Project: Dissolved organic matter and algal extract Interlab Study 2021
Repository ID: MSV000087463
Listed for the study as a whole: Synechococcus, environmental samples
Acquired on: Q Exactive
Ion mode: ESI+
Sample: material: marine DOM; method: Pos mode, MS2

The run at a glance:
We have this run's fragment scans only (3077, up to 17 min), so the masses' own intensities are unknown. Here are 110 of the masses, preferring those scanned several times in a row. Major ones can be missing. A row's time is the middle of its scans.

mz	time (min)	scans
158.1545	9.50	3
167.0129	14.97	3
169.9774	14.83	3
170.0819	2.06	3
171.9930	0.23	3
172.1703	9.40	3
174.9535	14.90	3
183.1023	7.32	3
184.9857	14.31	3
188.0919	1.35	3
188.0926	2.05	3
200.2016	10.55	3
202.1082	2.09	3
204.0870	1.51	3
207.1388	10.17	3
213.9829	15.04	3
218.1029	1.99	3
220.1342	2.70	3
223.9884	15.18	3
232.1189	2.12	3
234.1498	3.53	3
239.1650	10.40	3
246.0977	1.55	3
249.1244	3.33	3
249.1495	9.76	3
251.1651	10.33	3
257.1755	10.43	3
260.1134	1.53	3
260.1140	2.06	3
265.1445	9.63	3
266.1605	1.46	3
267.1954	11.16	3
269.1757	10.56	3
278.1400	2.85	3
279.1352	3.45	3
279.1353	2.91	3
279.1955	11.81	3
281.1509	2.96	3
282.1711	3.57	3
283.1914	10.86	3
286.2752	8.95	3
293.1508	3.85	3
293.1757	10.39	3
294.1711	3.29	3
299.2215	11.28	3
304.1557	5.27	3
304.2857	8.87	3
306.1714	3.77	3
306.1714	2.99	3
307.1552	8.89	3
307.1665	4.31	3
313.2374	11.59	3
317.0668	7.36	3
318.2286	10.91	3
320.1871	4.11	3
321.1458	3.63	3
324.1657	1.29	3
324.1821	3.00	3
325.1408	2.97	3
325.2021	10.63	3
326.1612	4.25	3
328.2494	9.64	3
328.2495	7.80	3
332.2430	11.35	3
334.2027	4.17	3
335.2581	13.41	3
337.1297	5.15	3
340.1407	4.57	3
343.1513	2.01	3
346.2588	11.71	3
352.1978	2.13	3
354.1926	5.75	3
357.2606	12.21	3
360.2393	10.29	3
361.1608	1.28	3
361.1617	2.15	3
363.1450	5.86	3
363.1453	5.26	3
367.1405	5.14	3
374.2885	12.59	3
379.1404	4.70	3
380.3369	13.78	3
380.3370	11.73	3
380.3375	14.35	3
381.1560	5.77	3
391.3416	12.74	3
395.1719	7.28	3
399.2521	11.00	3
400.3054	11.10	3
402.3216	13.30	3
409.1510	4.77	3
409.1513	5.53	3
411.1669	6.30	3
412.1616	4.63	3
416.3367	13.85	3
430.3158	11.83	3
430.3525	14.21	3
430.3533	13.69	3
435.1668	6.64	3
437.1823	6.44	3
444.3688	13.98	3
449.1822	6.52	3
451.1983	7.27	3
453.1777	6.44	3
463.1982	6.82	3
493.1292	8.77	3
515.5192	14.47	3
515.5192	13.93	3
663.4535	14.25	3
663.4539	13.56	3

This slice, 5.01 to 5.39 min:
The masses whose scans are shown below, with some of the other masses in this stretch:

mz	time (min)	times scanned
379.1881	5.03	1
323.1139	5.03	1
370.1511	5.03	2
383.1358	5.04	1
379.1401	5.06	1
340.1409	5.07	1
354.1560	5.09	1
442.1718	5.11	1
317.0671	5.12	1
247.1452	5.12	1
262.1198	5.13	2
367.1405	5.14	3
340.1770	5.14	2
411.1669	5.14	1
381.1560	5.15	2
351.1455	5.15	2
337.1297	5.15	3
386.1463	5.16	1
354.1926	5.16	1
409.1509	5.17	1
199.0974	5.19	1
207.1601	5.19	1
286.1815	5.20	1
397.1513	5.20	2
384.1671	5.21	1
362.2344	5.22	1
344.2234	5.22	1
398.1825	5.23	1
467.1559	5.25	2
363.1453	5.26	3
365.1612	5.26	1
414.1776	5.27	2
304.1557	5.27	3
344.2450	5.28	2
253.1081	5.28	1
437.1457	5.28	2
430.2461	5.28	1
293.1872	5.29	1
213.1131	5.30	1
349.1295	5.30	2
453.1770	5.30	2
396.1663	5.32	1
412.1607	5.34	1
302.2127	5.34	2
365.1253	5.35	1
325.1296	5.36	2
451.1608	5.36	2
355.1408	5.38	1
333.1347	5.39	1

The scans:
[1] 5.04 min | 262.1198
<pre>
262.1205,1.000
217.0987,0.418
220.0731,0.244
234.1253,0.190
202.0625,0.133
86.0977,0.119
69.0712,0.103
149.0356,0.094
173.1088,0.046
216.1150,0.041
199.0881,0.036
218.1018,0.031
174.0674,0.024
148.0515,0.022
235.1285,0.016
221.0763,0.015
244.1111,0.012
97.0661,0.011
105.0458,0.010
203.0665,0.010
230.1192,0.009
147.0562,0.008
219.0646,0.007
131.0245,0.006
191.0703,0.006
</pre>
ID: Putatively Imazapyr (C13H15N3O3, [M+H]+): CC(C)C1(C)N=C(c2ncccc2C(=O)O)NC1=O.
Peak formulas, by exact mass:
  69.0712 C5H9+
  86.0977 C5H12N+
  97.0661 C6H9O+
  105.0458 C6H5N2+
  147.0562 C8H7N2O+
  148.0515 C7H6N3O+
  149.0356 C7H5N2O2+
  173.1088 C11H13N2+ (C2H3NO3 lost)
  174.0674 C9H8N3O+ (C4H8O2 lost)
  199.0881 C12H11N2O+ (CH5NO2 lost)
  202.0625 C10H8N3O2+ (C3H8O lost)
  216.1150 C12H14N3O+ (CH2O2 lost)
  217.0987 C12H13N2O2+ (CH3NO lost)
  220.0731 C10H10N3O3+ (C3H6 lost)
  234.1253 C12H16N3O2+ (CO lost)
  244.1111 C13H14N3O2+ (H2O lost)
  262.1205 precursor

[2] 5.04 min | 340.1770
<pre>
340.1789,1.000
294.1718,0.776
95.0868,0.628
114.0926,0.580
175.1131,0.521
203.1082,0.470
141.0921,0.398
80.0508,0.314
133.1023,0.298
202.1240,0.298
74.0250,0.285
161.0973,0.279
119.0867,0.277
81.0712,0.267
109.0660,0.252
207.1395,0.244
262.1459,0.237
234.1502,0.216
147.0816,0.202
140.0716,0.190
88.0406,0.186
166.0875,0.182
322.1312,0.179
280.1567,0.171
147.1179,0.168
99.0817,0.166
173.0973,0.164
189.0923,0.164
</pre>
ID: C17H26NO6+; most likely C17H25NO6 as [M+H]+. No structure assigned. Likely class: Carboxylic acids and derivatives.
Peak formulas, by exact mass:
  74.0250 C2H4NO2+
  80.0508 C5H6N+
  81.0712 C6H9+
  88.0406 C3H6NO2+
  95.0868 C7H11+
  99.0817 C6H11O+
  109.0660 C7H9O+
  114.0926 C6H12NO+
  119.0867 C9H11+
  140.0716 C7H10NO2+
  141.0921 C8H13O2+
  147.0816 C10H11O+
  147.1179 C11H15+
  161.0973 C11H13O+
  166.0875 C9H12NO2+
  173.0973 C12H13O+
  175.1131 C12H15O+
  189.0923 C12H13O2+
  202.1240 C13H16NO+
  203.1082 C13H15O2+
  207.1395 C13H19O2+
  234.1502 C14H20NO2+
  262.1459 C15H20NO3+ (C2H6O3 lost)
  280.1567 C15H22NO4+ (C2H4O2 lost)
  294.1718 C16H24NO4+ (CH2O2 lost)
  340.1789 precursor

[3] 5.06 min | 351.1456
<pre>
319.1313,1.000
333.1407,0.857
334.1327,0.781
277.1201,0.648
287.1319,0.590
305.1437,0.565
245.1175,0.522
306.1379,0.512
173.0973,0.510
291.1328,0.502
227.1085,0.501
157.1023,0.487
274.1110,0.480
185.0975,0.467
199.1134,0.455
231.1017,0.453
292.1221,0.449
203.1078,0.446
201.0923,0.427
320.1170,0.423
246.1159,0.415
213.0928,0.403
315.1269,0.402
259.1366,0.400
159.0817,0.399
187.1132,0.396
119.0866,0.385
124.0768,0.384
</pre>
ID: C18H23O7+; most likely C18H22O7 as [M+H]+. No structure assigned.

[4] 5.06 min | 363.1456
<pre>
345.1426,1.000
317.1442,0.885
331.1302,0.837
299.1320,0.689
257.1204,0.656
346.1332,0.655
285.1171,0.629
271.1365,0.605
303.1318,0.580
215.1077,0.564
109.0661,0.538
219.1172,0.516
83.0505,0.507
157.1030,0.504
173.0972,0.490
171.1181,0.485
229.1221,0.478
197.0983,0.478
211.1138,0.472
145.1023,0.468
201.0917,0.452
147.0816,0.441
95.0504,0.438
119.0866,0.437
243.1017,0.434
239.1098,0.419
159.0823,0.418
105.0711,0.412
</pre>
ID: The ion is C19H23O7+.
Peak formulas, by exact mass:
  83.0505 C5H7O+
  95.0504 C6H7O+
  105.0711 C8H9+
  109.0661 C7H9O+
  119.0866 C9H11+
  147.0816 C10H11O+
  157.1030 C12H13+
  159.0823 C11H11O+
  171.1181 C13H15+
  173.0972 C12H13O+
  197.0983 C14H13O+
  201.0917 C13H13O2+
  211.1138 C15H15O+
  215.1077 C14H15O2+
  239.1098 C16H15O2+
  257.1204 C16H17O3+
  271.1365 C17H19O3+ (C2H4O4 lost)

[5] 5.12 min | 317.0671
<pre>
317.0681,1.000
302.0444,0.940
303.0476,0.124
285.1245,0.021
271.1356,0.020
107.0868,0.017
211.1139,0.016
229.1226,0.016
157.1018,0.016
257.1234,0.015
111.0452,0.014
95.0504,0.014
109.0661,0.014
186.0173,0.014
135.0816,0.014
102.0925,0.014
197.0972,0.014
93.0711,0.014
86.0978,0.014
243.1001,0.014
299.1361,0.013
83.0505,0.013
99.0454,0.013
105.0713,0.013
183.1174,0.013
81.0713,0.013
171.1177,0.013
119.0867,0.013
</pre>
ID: The ion is C16H13O7+.
Peak formulas, by exact mass:
  302.0444 C15H10O7+•
  317.0681 precursor

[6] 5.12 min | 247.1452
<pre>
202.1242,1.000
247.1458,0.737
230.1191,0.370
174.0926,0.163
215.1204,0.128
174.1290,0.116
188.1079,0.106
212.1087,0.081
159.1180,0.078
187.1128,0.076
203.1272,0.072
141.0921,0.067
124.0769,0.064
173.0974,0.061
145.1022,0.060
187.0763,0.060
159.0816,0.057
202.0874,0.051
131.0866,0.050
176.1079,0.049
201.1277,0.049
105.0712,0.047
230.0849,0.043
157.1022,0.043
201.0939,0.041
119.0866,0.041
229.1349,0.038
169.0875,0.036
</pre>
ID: The ion is C14H19N2O2+.
Peak formulas, by exact mass:
  105.0712 C8H9+
  119.0866 C9H11+
  124.0769 C7H10NO+
  131.0866 C10H11+
  141.0921 C8H13O2+
  157.1022 C12H13+ (C2H6N2O2 lost)
  159.0816 C11H11O+ (C3H8N2O lost)
  159.1180 C12H15+ (C2H4N2O2 lost)
  173.0974 C12H13O+ (C2H6N2O lost)
  174.0926 C11H12NO+ (C3H7NO lost)
  174.1290 C12H16N+ (C2H3NO2 lost)
  176.1079 C11H14NO+ (C3H5NO lost)
  187.0763 C12H11O2+ (C2H8N2 lost)
  187.1128 C13H15O+ (CH4N2O lost)
  188.1079 C12H14NO+ (C2H5NO lost)
  202.0874 C12H12NO2+ (C2H7N lost)
  202.1242 C13H16NO+ (CH3NO lost)
  212.1087 C14H14NO+ (H2O + NH3 lost)
  215.1204 C13H15N2O+ (CH4O lost)
  230.1191 C14H16NO2+ (NH3 lost)
  247.1458 precursor

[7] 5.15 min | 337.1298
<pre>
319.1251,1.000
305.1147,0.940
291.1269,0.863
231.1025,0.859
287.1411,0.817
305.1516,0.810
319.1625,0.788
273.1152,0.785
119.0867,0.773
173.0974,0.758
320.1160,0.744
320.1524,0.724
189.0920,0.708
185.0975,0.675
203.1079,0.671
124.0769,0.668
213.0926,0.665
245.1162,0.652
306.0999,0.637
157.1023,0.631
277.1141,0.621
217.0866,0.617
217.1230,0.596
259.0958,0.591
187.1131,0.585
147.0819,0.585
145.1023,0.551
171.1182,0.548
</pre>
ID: Tentative composition C17H21O7+.
Peak formulas, by exact mass:
  119.0867 C9H11+
  147.0819 C10H11O+
  157.1023 C12H13+
  171.1182 C13H15+
  173.0974 C12H13O+
  185.0975 C13H13O+
  187.1131 C13H15O+
  189.0920 C12H13O2+
  203.1079 C13H15O2+
  213.0926 C14H13O2+
  217.0866 C13H13O3+
  217.1230 C14H17O2+
  231.1025 C14H15O3+
  273.1152 C16H17O4+ (CH2O2 + H2O lost)

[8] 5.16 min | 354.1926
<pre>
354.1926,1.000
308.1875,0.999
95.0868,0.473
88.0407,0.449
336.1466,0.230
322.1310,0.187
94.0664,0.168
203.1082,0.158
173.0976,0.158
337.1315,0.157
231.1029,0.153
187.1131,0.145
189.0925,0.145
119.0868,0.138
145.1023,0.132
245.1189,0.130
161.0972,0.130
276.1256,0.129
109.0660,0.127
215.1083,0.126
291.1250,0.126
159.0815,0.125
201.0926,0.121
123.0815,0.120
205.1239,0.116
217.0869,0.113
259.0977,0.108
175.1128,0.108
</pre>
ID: The ion is C18H28NO6+.
Peak formulas, by exact mass:
  88.0407 C3H6NO2+
  94.0664 C6H8N+
  95.0868 C7H11+
  109.0660 C7H9O+
  119.0868 C9H11+
  159.0815 C11H11O+
  161.0972 C11H13O+
  173.0976 C12H13O+
  175.1128 C12H15O+
  187.1131 C13H15O+
  189.0925 C12H13O2+
  203.1082 C13H15O2+
  205.1239 C13H17O2+
  245.1189 C15H17O3+
  259.0977 C15H15O4+
  276.1256 C15H18NO4+
  291.1250 C16H19O5+
  308.1875 C17H26NO4+ (CH2O2 lost)
  354.1926 precursor

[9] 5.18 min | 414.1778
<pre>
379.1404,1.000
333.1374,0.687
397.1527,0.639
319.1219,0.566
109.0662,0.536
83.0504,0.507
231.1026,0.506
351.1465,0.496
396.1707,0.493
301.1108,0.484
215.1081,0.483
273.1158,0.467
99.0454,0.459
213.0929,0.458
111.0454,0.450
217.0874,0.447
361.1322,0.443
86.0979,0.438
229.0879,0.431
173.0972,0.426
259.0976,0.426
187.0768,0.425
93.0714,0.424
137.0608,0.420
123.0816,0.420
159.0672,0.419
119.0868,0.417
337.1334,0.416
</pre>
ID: The ion is C19H28NO9+.
Peak formulas, by exact mass:
  83.0504 C5H7O+
  93.0714 C7H9+
  99.0454 C5H7O2+
  109.0662 C7H9O+
  111.0454 C6H7O2+
  119.0868 C9H11+
  137.0608 C8H9O2+
  159.0672 C7H11O4+
  173.0972 C12H13O+
  187.0768 C12H11O2+
  213.0929 C14H13O2+
  215.1081 C14H15O2+
  217.0874 C13H13O3+
  231.1026 C14H15O3+
  273.1158 C16H17O4+
  301.1108 C17H17O5+
  319.1219 C17H19O6+
  333.1374 C18H21O6+
  351.1465 C18H23O7+ (CH5NO2 lost)
  361.1322 C19H21O7+ (2 H2O + NH3 lost)
  379.1404 C19H23O8+ (H2O + NH3 lost)
  396.1707 C19H26NO8+ (H2O lost)
  397.1527 C19H25O9+ (NH3 lost)

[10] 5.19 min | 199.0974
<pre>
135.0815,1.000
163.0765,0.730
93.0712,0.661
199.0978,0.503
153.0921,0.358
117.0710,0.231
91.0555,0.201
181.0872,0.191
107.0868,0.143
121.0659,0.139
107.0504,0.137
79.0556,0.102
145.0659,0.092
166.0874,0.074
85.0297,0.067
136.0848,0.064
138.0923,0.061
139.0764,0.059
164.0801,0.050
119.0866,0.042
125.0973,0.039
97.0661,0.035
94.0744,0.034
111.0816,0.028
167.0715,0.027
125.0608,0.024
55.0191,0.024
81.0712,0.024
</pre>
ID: C10H15O4+; most likely C10H14O4 as [M+H]+. No structure assigned.
Peak formulas, by exact mass:
  79.0556 C6H7+
  85.0297 C4H5O2+
  91.0555 C7H7+
  93.0712 C7H9+
  107.0504 C7H7O+ (C3H8O3 lost)
  107.0868 C8H11+ (C2H4O4 lost)
  117.0710 C9H9+
  119.0866 C9H11+ (CH4O4 lost)
  121.0659 C8H9O+ (C2H6O3 lost)
  139.0764 C8H11O2+ (C2H4O2 lost)
  145.0659 C10H9O+ (3 H2O lost)
  153.0921 C9H13O2+ (CH2O2 lost)
  163.0765 C10H11O2+ (2 H2O lost)
  181.0872 C10H13O3+ (H2O lost)
  199.0978 precursor

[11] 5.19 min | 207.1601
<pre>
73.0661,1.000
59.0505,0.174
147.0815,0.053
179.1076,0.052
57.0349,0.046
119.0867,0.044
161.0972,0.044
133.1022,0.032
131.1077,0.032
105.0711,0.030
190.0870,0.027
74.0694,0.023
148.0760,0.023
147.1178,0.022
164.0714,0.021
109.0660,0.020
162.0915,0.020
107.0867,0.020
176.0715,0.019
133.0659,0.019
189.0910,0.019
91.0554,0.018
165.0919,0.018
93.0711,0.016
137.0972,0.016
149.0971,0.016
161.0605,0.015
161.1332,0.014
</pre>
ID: Tentative composition C10H23O4+. The call may need more than this one scan.
Peak formulas, by exact mass:
  57.0349 C3H5O+
  59.0505 C3H7O+
  73.0661 C4H9O+
  119.0867 C9H11+

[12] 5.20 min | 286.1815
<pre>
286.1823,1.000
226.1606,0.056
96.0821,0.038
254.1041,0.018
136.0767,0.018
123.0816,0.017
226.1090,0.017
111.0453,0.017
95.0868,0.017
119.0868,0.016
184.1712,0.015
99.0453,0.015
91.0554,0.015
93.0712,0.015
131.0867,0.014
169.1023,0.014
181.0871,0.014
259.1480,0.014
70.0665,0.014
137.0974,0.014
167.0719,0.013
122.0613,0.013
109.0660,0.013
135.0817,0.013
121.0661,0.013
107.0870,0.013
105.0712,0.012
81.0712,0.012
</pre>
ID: The ion is C18H24NO2+.
Peak formulas, by exact mass:
  70.0665 C4H8N+
  81.0712 C6H9+
  91.0554 C7H7+
  93.0712 C7H9+
  95.0868 C7H11+
  96.0821 C6H10N+
  99.0453 C5H7O2+
  105.0712 C8H9+
  107.0870 C8H11+
  109.0660 C7H9O+
  111.0453 C6H7O2+
  119.0868 C9H11+
  121.0661 C8H9O+
  122.0613 C7H8NO+
  131.0867 C10H11+
  136.0767 C8H10NO+
  137.0974 C9H13O+
  169.1023 C13H13+
  226.1606 C16H20N+ (C2H4O2 lost)
  286.1823 precursor

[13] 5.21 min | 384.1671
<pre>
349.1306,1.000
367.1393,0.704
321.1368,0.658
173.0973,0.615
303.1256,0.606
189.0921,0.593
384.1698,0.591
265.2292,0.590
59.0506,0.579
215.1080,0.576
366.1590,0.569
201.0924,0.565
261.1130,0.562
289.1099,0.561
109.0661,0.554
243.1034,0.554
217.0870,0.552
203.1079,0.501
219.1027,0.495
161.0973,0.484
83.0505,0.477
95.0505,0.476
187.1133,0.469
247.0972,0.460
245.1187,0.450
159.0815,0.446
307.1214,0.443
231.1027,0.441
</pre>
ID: Tentative composition C18H26NO8+.
Peak formulas, by exact mass:
  59.0506 C3H7O+
  83.0505 C5H7O+
  95.0505 C6H7O+
  109.0661 C7H9O+
  159.0815 C11H11O+
  161.0973 C11H13O+
  173.0973 C12H13O+
  187.1133 C13H15O+
  189.0921 C12H13O2+
  201.0924 C13H13O2+
  203.1079 C13H15O2+
  215.1080 C14H15O2+
  217.0870 C13H13O3+
  219.1027 C13H15O3+
  231.1027 C14H15O3+
  243.1034 C15H15O3+
  245.1187 C15H17O3+
  247.0972 C14H15O4+
  261.1130 C15H17O4+
  289.1099 C16H17O5+
  303.1256 C17H19O5+
  307.1214 C16H19O6+ (C2H7NO2 lost)
  321.1368 C17H21O6+ (CH5NO2 lost)
  349.1306 C18H21O7+ (H2O + NH3 lost)
  366.1590 C18H24NO7+ (H2O lost)
  384.1698 precursor

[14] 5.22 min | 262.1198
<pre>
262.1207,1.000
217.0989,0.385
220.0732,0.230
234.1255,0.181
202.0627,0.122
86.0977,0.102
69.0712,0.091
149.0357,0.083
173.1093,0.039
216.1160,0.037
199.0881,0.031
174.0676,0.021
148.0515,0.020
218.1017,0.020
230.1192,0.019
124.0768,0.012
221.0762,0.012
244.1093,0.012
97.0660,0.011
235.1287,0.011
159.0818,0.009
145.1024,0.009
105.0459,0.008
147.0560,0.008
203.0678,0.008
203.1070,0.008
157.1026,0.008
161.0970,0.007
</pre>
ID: [M+H]+ of Imazapyr (C13H15N3O3); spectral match. CC(C)C1(C)N=C(c2ncccc2C(=O)O)NC1=O.
Peak formulas, by exact mass:
  69.0712 C5H9+
  86.0977 C5H12N+
  97.0660 C6H9O+
  105.0459 C6H5N2+
  147.0560 C8H7N2O+
  148.0515 C7H6N3O+
  149.0357 C7H5N2O2+
  173.1093 C11H13N2+ (C2H3NO3 lost)
  174.0676 C9H8N3O+ (C4H8O2 lost)
  199.0881 C12H11N2O+ (CH5NO2 lost)
  202.0627 C10H8N3O2+ (C3H8O lost)
  216.1160 C12H14N3O+ (CH2O2 lost)
  217.0989 C12H13N2O2+ (CH3NO lost)
  220.0732 C10H10N3O3+ (C3H6 lost)
  234.1255 C12H16N3O2+ (CO lost)
  244.1093 C13H14N3O2+ (H2O lost)
  262.1207 precursor

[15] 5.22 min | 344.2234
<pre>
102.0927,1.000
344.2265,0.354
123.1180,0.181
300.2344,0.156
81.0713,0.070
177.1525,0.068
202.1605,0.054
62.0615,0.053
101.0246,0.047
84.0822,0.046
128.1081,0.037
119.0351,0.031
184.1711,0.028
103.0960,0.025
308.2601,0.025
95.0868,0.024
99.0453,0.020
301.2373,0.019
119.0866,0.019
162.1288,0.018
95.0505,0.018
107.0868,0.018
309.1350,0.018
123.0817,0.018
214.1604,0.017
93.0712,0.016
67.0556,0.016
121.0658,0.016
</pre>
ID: The ion is C21H30NO3+.
Peak formulas, by exact mass:
  62.0615 C2H8NO+
  81.0713 C6H9+
  84.0822 C5H10N+
  101.0246 C4H5O3+
  102.0927 C5H12NO+
  123.1180 C9H15+
  202.1605 C14H20N+
  300.2344 C20H30NO+ (CO2 lost)
  344.2265 precursor

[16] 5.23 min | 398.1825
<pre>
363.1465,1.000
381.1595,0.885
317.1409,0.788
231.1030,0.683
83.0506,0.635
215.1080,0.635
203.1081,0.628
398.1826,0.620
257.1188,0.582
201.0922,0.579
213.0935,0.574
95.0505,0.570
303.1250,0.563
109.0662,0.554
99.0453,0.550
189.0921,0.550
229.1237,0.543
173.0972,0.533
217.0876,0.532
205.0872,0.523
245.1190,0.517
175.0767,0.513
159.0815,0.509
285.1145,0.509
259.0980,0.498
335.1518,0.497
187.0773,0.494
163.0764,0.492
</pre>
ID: Tentative composition C19H28NO8+.
Peak formulas, by exact mass:
  83.0506 C5H7O+
  95.0505 C6H7O+
  99.0453 C5H7O2+
  109.0662 C7H9O+
  159.0815 C11H11O+
  163.0764 C10H11O2+
  173.0972 C12H13O+
  175.0767 C11H11O2+
  187.0773 C12H11O2+
  189.0921 C12H13O2+
  201.0922 C13H13O2+
  203.1081 C13H15O2+
  205.0872 C12H13O3+
  213.0935 C14H13O2+
  215.1080 C14H15O2+
  217.0876 C13H13O3+
  229.1237 C15H17O2+
  231.1030 C14H15O3+
  245.1190 C15H17O3+
  257.1188 C16H17O3+
  285.1145 C17H17O4+
  303.1250 C17H19O5+
  317.1409 C18H21O5+
  335.1518 C18H23O6+ (CH5NO2 lost)
  363.1465 C19H23O7+ (H2O + NH3 lost)
  381.1595 C19H25O8+ (NH3 lost)
  398.1826 precursor

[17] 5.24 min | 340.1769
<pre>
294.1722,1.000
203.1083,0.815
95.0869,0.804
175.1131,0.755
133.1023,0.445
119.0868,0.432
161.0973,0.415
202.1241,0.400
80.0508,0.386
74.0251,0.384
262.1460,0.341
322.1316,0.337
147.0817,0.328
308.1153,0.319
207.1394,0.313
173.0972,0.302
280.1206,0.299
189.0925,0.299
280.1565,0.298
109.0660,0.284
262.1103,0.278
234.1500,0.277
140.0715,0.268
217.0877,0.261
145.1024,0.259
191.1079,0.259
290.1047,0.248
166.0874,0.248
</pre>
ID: C17H26NO6+; most likely C17H25NO6 as [M+H]+. No structure assigned. Likely class: Carboxylic acids and derivatives.
Peak formulas, by exact mass:
  74.0251 C2H4NO2+
  80.0508 C5H6N+
  95.0869 C7H11+
  109.0660 C7H9O+
  119.0868 C9H11+
  140.0715 C7H10NO2+
  147.0817 C10H11O+
  161.0973 C11H13O+
  166.0874 C9H12NO2+
  173.0972 C12H13O+
  175.1131 C12H15O+
  189.0925 C12H13O2+
  191.1079 C12H15O2+
  202.1241 C13H16NO+
  203.1083 C13H15O2+
  207.1394 C13H19O2+
  234.1500 C14H20NO2+
  262.1103 C14H16NO4+
  262.1460 C15H20NO3+ (C2H6O3 lost)
  280.1206 C14H18NO5+ (C3H8O lost)
  280.1565 C15H22NO4+ (C2H4O2 lost)
  294.1722 C16H24NO4+ (CH2O2 lost)

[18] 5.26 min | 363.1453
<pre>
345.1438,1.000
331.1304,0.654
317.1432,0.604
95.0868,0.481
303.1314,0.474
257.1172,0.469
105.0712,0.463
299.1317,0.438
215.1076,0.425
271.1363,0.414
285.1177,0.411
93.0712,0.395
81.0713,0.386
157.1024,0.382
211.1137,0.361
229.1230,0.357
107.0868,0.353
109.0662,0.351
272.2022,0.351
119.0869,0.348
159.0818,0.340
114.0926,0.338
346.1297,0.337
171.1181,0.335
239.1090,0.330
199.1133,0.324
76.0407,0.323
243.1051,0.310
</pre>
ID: Tentative composition C19H23O7+.
Peak formulas, by exact mass:
  81.0713 C6H9+
  93.0712 C7H9+
  95.0868 C7H11+
  105.0712 C8H9+
  107.0868 C8H11+
  109.0662 C7H9O+
  119.0869 C9H11+
  157.1024 C12H13+
  159.0818 C11H11O+
  171.1181 C13H15+
  199.1133 C14H15O+
  211.1137 C15H15O+
  215.1076 C14H15O2+
  229.1230 C15H17O2+
  239.1090 C16H15O2+
  271.1363 C17H19O3+ (C2H4O4 lost)
  299.1317 C18H19O4+ (CH2O2 + H2O lost)

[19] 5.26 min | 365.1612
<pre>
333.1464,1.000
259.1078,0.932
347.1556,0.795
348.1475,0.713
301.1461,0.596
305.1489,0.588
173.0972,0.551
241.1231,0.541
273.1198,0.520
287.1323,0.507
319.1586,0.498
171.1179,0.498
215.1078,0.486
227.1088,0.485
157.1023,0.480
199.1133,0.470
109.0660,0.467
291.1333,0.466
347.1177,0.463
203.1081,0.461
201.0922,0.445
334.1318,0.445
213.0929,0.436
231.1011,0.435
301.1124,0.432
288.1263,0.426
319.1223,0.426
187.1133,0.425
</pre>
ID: C19H25O7+; most likely C19H24O7 as [M+H]+. No structure assigned.
Peak formulas, by exact mass:
  109.0660 C7H9O+
  157.1023 C12H13+
  171.1179 C13H15+
  173.0972 C12H13O+
  187.1133 C13H15O+
  199.1133 C14H15O+
  201.0922 C13H13O2+
  203.1081 C13H15O2+
  213.0929 C14H13O2+
  215.1078 C14H15O2+
  227.1088 C15H15O2+
  241.1231 C16H17O2+
  301.1461 C18H21O4+ (CH2O2 + H2O lost)

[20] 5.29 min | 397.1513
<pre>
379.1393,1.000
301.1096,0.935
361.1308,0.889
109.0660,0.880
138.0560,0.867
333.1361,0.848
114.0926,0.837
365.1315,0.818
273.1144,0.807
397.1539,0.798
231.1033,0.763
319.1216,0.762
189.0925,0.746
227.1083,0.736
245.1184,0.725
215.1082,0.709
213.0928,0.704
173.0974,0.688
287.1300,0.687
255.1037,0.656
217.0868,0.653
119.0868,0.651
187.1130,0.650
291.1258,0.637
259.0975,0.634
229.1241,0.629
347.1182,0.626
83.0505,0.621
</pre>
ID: Tentative composition C19H25O9+.
Chance of each structure for C19H24O9 [M+H]+:
  0.15 CC1=CC2OC3C(OC(=O)CCC(=O)O)CC(C)(C34CO4)C2(CO)C(O)C1=O
  0.13 Hirsutolide, CC(=O)OCC1=C2C(=CC3(C)CCC(O)(O3)C(C)(O)CC2OC(C)=O)OC1=O
  0.04 CC(=O)OC1C(=O)C(C)=CC2OC3C(O)C(OC(C)=O)C(C)(C34CO4)C21CO
  0.68 not listed
Peak formulas, by exact mass:
  83.0505 C5H7O+
  109.0660 C7H9O+
  119.0868 C9H11+
  173.0974 C12H13O+
  187.1130 C13H15O+
  189.0925 C12H13O2+
  213.0928 C14H13O2+
  215.1082 C14H15O2+
  217.0868 C13H13O3+
  227.1083 C15H15O2+
  229.1241 C15H17O2+
  231.1033 C14H15O3+
  245.1184 C15H17O3+
  255.1037 C16H15O3+
  259.0975 C15H15O4+
  273.1144 C16H17O4+
  287.1300 C17H19O4+
  291.1258 C16H19O5+
  301.1096 C17H17O5+
  319.1216 C17H19O6+ (C2H6O3 lost)
  333.1361 C18H21O6+ (CH2O2 + H2O lost)
  361.1308 C19H21O7+ (2 H2O lost)
  397.1539 precursor

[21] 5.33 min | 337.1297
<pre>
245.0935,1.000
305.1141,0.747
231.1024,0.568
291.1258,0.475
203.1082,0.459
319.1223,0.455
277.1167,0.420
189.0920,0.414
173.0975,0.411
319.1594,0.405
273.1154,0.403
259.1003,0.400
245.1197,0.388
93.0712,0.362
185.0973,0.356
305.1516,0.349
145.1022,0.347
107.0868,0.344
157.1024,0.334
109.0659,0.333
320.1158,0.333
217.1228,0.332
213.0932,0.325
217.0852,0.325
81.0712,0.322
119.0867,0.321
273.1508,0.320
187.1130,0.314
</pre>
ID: C17H21O7+; most likely C17H20O7 as [M+H]+. No structure assigned.
Peak formulas, by exact mass:
  81.0712 C6H9+
  93.0712 C7H9+
  107.0868 C8H11+
  109.0659 C7H9O+
  119.0867 C9H11+
  157.1024 C12H13+
  173.0975 C12H13O+
  185.0973 C13H13O+
  187.1130 C13H15O+
  189.0920 C12H13O2+
  203.1082 C13H15O2+
  213.0932 C14H13O2+
  231.1024 C14H15O3+
  245.1197 C15H17O3+ (C2H4O4 lost)
  273.1154 C16H17O4+ (CH2O2 + H2O lost)
  291.1258 C16H19O5+ (CH2O2 lost)

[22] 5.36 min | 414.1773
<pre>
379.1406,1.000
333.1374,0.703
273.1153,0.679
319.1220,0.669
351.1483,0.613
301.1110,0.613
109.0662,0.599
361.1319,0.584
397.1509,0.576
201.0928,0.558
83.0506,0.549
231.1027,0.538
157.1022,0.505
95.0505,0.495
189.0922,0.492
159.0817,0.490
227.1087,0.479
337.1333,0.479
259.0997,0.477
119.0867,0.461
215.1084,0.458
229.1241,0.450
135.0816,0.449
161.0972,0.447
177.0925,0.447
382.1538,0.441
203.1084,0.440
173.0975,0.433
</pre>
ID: The ion is C19H28NO9+.
Peak formulas, by exact mass:
  83.0506 C5H7O+
  95.0505 C6H7O+
  109.0662 C7H9O+
  119.0867 C9H11+
  157.1022 C12H13+
  159.0817 C11H11O+
  161.0972 C11H13O+
  173.0975 C12H13O+
  177.0925 C11H13O2+
  189.0922 C12H13O2+
  201.0928 C13H13O2+
  203.1084 C13H15O2+
  215.1084 C14H15O2+
  227.1087 C15H15O2+
  229.1241 C15H17O2+
  231.1027 C14H15O3+
  273.1153 C16H17O4+
  301.1110 C17H17O5+
  319.1220 C17H19O6+
  333.1374 C18H21O6+
  351.1483 C18H23O7+ (CH5NO2 lost)
  361.1319 C19H21O7+ (2 H2O + NH3 lost)
  379.1406 C19H23O8+ (H2O + NH3 lost)
  382.1538 C18H24NO8+ (CH4O lost)
  397.1509 C19H25O9+ (NH3 lost)

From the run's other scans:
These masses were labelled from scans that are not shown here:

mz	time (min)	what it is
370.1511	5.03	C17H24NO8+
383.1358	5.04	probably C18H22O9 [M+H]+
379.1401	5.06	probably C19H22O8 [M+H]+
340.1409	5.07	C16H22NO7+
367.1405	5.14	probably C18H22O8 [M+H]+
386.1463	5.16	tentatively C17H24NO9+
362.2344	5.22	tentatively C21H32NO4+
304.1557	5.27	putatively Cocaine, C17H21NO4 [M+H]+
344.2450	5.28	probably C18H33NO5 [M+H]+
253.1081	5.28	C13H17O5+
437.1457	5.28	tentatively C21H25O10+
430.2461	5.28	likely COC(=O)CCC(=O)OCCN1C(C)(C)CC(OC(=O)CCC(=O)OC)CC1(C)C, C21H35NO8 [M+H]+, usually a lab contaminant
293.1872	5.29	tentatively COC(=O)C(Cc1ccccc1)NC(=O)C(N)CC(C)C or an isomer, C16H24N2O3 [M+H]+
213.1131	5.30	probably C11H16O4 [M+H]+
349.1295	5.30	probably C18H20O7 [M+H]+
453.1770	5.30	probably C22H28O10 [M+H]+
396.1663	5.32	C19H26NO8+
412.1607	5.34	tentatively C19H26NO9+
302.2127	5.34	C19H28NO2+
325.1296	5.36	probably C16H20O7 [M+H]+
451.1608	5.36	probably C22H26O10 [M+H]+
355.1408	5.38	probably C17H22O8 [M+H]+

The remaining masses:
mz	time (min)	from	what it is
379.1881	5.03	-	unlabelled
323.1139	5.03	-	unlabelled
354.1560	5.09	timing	probably [M+NH4]+ of the molecule that gives 337.1297 (C17H20O7)
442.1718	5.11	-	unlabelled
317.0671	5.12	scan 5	C16H13O7+
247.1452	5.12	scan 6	C14H19N2O2+
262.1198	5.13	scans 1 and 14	putatively Imazapyr, C13H15N3O3 [M+H]+
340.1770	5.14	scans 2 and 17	probably C17H25NO6 [M+H]+
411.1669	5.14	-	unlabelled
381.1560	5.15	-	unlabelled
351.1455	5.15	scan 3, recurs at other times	probably C18H22O7 [M+H]+ (perhaps background, or a peak's tail)
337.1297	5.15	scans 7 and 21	probably C17H20O7 [M+H]+
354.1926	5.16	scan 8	C18H28NO6+
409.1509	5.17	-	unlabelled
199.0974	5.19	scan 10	probably C10H14O4 [M+H]+
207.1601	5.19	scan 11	tentatively C10H23O4+
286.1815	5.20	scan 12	C18H24NO2+
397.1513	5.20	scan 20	tentatively C19H25O9+
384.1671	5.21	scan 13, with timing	probably [M+NH4]+ of the molecule that gives 367.1405 (C18H22O8)
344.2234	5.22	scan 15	C21H30NO3+
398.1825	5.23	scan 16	tentatively C19H28NO8+
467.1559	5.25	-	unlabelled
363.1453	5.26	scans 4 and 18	C19H23O7+
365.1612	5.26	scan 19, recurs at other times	probably C19H24O7 [M+H]+ (perhaps background, or a peak's tail)
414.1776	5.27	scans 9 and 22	C19H28NO9+
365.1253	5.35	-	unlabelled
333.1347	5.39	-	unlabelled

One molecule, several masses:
- At 5.14 min, 2 masses probably come from one molecule, C18H22O8: 367.1405 [M+H]+ and 384.1671 [M+NH4]+.
- At 5.15 min, 2 masses probably come from one molecule, C17H20O7: 337.1297 [M+H]+ and 354.1560 [M+NH4]+.